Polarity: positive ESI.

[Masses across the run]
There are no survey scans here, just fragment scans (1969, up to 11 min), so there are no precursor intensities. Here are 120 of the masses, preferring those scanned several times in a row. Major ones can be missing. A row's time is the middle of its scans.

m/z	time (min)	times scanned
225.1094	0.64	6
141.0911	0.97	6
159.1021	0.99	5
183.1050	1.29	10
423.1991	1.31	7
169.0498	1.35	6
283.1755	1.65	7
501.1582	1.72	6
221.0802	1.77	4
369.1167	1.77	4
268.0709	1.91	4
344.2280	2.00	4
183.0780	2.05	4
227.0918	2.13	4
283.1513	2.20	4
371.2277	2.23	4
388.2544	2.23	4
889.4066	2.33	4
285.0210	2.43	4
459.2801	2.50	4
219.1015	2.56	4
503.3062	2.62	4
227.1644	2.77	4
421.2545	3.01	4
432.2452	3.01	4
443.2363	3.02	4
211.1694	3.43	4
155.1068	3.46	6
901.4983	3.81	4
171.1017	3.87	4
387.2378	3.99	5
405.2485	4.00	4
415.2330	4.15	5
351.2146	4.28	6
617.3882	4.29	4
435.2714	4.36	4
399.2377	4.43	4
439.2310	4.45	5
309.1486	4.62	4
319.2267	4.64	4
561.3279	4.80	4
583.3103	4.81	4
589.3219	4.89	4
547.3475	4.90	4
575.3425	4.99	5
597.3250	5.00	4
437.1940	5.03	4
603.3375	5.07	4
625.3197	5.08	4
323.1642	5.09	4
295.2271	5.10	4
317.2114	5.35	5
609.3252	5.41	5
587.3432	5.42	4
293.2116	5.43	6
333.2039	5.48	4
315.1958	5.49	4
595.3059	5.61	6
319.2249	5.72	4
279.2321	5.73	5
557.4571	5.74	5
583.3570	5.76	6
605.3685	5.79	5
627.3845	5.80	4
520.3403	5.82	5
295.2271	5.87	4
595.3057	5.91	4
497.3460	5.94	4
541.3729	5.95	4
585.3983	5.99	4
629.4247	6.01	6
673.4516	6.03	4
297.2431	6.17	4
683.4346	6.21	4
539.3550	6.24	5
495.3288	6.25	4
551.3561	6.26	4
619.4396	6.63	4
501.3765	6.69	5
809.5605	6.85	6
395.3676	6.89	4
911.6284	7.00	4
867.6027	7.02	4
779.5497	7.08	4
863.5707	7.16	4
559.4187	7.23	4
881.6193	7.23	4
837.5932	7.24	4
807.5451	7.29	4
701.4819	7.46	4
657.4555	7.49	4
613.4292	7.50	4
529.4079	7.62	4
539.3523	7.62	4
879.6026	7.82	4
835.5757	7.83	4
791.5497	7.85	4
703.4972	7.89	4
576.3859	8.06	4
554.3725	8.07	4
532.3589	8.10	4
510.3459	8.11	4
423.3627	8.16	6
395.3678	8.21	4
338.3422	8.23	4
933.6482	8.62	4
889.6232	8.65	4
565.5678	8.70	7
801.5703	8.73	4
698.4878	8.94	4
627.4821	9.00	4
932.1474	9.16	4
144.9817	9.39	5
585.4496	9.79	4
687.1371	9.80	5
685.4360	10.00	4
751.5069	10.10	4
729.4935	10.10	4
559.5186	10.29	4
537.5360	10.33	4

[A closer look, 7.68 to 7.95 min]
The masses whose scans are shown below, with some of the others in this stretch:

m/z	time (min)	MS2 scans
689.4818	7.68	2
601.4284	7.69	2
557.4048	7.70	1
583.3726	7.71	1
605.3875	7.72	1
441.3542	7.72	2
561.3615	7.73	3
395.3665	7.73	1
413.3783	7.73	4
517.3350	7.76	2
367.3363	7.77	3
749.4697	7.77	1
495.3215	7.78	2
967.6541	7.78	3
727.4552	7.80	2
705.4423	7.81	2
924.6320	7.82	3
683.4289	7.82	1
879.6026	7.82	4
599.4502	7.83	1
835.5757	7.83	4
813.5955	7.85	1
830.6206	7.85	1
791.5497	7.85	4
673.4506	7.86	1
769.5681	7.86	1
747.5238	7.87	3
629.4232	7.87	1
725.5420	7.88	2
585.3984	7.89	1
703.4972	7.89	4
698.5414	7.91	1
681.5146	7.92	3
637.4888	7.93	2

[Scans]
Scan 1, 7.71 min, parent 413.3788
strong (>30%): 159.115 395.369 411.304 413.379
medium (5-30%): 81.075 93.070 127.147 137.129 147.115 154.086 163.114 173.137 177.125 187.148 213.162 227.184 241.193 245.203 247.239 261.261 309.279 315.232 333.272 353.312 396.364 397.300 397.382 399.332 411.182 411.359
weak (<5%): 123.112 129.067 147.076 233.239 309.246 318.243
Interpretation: The ion is C29H49O+. A better scan would help confirm this.

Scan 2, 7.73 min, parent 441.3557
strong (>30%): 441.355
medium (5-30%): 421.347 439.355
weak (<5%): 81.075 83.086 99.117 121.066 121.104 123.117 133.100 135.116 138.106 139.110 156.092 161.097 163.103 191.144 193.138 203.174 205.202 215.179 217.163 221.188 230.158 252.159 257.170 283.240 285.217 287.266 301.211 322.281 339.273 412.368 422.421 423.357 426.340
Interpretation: Fragments with one fitting formula: 135.116 C10H15+, 123.117 C9H15+, 99.117 C7H15+, 83.086 C6H11+.

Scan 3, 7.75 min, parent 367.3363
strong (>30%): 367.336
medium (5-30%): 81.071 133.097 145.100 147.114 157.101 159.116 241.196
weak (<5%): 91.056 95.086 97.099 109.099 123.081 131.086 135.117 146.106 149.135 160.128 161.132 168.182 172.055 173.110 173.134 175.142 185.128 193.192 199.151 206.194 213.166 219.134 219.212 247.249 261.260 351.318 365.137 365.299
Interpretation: Best ion formula, uncertain: C27H43+.

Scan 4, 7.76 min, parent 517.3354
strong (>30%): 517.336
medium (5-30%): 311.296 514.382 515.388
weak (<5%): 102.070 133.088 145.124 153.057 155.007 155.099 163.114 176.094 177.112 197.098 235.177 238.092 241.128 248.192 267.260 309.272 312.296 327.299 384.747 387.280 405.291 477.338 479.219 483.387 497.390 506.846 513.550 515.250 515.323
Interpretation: Best ion formula, uncertain: C27H49O9+. A better scan would help confirm this.

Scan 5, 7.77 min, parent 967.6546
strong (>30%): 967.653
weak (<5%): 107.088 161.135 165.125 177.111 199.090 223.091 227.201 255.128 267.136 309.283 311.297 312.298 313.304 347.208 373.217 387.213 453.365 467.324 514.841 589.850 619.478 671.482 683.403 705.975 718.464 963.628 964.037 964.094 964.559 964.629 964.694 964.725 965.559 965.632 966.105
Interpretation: Best ion formula, uncertain: C48H96NaO17+. Another ion of the same compound would help confirm this.

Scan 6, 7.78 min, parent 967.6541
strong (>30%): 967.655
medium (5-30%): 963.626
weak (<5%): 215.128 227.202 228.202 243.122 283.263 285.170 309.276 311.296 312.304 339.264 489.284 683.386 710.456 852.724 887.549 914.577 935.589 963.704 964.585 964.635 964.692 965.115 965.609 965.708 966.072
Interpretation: Best ion formula, uncertain: C48H96NaO17+. Another ion of the same compound would help confirm this.

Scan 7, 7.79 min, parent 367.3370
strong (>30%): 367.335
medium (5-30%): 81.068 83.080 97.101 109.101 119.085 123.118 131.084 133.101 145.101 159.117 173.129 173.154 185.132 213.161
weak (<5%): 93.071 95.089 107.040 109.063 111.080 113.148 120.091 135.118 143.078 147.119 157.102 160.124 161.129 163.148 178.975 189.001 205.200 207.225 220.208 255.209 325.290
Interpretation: Best ion formula, uncertain: C27H43+.

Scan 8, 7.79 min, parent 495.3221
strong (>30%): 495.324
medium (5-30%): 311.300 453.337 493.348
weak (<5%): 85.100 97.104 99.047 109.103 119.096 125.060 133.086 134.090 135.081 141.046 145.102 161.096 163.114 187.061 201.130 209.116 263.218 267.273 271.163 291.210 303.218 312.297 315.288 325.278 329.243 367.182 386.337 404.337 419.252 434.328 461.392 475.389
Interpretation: Fragments with one fitting formula: 133.086 C6H13O3+, 125.060 C7H9O2+.

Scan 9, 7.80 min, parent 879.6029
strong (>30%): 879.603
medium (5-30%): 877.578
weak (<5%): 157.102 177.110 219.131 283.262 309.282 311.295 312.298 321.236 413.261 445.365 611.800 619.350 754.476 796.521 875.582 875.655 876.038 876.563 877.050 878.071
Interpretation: Best ion formula, uncertain: C44H88NaO15+. Another ion of the same compound would help confirm this.

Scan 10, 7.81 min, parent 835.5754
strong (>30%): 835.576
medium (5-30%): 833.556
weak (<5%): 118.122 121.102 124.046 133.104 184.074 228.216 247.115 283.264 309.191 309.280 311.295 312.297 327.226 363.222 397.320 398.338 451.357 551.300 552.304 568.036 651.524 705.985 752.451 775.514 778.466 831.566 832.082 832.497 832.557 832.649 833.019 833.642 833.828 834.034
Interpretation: Best ion formula, uncertain: C42H84NaO14+. Another ion of the same compound would help confirm this.

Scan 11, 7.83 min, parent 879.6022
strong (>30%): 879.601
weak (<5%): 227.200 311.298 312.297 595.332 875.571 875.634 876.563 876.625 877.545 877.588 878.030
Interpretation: Best ion formula, uncertain: C44H88NaO15+. Another ion of the same compound would help confirm this.

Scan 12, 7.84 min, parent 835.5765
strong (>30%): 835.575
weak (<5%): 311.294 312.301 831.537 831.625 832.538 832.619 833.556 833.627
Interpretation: Best ion formula, uncertain: C42H84NaO14+. Another ion of the same compound would help confirm this.

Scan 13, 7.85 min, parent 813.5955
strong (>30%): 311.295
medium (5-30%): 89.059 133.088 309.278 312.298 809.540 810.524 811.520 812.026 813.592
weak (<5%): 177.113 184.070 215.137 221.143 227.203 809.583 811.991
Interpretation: Tentatively CCCCCCCCCCCCCCCCCC(=O)OCCOCCOCCOCCOCCOCCOCCOCCOCCOCCOCCOCCO or a related isomer (C42H84O14, [M+H]+). A better scan would help confirm this.
Peak assignments: 89.059 = C4H9O2+; 177.113 = C8H17O4+; 309.278 = C20H37O2+; 311.295 = C20H39O2+; 813.592 = C42H85O14+ (precursor)

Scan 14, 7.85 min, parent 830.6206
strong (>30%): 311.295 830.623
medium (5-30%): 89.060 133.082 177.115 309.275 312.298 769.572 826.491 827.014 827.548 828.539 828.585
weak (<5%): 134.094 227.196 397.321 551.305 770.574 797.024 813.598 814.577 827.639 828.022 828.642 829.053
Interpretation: Appears at about the same time as scan 13, and together they fit one molecule, C42H84O14, as [M+H]+ there and [M+NH4]+ here. Tentatively CCCCCCCCCCCCCCCCCC(=O)OCCOCCOCCOCCOCCOCCOCCOCCOCCOCCOCCOCCO or a related isomer (C42H84O14, [M+NH4]+). A better scan would help confirm this.
Peak assignments: 89.060 = C4H9O2+; 311.295 = C20H39O2+; 830.623 = C42H88NO14+ (precursor)

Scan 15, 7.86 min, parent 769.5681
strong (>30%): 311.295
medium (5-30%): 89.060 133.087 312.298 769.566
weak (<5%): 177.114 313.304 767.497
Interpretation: Ion C40H81O13+, likely [M+H]+ of C40H80O13; structure open. A better scan would help confirm this.
Peak assignments: 89.060 = C4H9O2+; 311.295 = C20H39O2+; 769.566 = C40H81O13+ (precursor)
Chance of each structure for C40H80O13 [M+H]+: 38% CCCCCCCCCCCCCCCCCC(=O)OCCOCCOCCOCCOCCOCCOCCOCCOCCOCCOCCO; 62% not listed

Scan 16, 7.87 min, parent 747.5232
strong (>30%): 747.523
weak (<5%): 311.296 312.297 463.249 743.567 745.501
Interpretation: Best ion formula, uncertain: C38H76NaO12+. A better scan would help confirm this.

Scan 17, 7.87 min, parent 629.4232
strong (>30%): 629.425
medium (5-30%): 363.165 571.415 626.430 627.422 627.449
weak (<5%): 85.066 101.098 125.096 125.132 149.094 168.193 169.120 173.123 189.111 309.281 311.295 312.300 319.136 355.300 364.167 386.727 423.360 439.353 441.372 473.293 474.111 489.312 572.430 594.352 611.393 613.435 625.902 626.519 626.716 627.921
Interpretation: Best ion formula, uncertain: C32H62NaO10+.

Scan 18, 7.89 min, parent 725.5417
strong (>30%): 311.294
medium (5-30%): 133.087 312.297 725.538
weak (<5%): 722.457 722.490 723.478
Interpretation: Best ion formula, uncertain: C38H77O12+. Another ion of the same compound would help confirm this.
Peak assignments: 311.294 = C20H39O2+; 725.538 = C38H77O12+ (precursor)

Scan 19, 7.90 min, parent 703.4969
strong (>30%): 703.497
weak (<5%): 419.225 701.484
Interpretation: Ion C36H72NaO11+, likely [M+Na]+ of C36H72O11; structure open. Likely class: Fatty Acyls. A better scan would help confirm this.
Peak assignments: 419.225 = C18H36NaO9+; 703.497 = C36H72NaO11+ (precursor)
Chance of each structure for C36H72O11 [M+Na]+: 43% CCCCCCCCCCCCCCCCCC(=O)OCCOCCOCCOCCOCCOCCOCCOCCOCCO; 57% not listed

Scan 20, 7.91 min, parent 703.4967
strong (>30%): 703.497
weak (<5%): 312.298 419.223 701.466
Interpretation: Ion C36H72NaO11+, likely [M+Na]+ of C36H72O11; structure open.

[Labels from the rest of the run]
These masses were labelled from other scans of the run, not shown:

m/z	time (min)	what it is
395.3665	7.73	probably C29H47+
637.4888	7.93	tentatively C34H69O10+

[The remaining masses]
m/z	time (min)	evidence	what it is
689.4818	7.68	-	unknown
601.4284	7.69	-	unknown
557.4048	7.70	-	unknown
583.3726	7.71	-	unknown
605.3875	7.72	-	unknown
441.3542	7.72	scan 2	unknown
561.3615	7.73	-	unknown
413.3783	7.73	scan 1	probably C29H49O+
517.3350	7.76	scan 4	tentatively C27H49O9+
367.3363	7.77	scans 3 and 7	tentatively C27H43+
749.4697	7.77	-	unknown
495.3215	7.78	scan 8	unknown
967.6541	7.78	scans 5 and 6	tentatively C48H96NaO17+
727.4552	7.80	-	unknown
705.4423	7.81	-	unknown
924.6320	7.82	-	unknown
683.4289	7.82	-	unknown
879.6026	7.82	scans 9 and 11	tentatively C44H88NaO15+
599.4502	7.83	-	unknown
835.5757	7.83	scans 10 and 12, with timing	probably [M+Na]+ of the molecule that gives 813.5955 (C42H84O14), usually a lab contaminant
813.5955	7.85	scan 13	tentatively CCCCCCCCCCCCCCCCCC(=O)OCCOCCOCCOCCOCCOCCOCCOCCOCCOCCOCCOCCO or an isomer, C42H84O14 [M+H]+, usually a lab contaminant
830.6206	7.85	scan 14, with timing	probably [M+NH4]+ of the molecule that gives 813.5955 (C42H84O14), usually a lab contaminant
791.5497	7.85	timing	probably [M+Na]+ of the molecule that gives 769.5681 (C40H80O13)
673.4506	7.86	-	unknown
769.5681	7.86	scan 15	probably C40H80O13 [M+H]+
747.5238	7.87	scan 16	tentatively C38H76NaO12+
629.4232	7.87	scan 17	tentatively C32H62NaO10+
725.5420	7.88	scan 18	tentatively C38H77O12+
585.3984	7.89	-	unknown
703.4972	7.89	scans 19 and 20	probably C36H72O11 [M+Na]+
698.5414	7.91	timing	probably [M+NH4]+ of the molecule that gives 703.4972 (C36H72O11)
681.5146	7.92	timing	probably [M+H]+ of the molecule that gives 703.4972 (C36H72O11)

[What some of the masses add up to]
- At 7.85 min, 3 masses probably come from one molecule, tentatively CCCCCCCCCCCCCCCCCC(=O)OCCOCCOCCOCCOCCOCCOCCOCCOCCOCCOCCOCCO or an isomer (C42H84O14), usually a lab contaminant: 813.5955 [M+H]+, 835.5757 [M+Na]+ and 830.6206 [M+NH4]+.
- At 7.86 min, 2 masses probably come from one molecule, C40H80O13: 769.5681 [M+H]+ and 791.5497 [M+Na]+.
- At 7.89 min, 3 masses probably come from one molecule, C36H72O11: 703.4972 [M+Na]+, 681.5146 [M+H]+ and 698.5414 [M+NH4]+.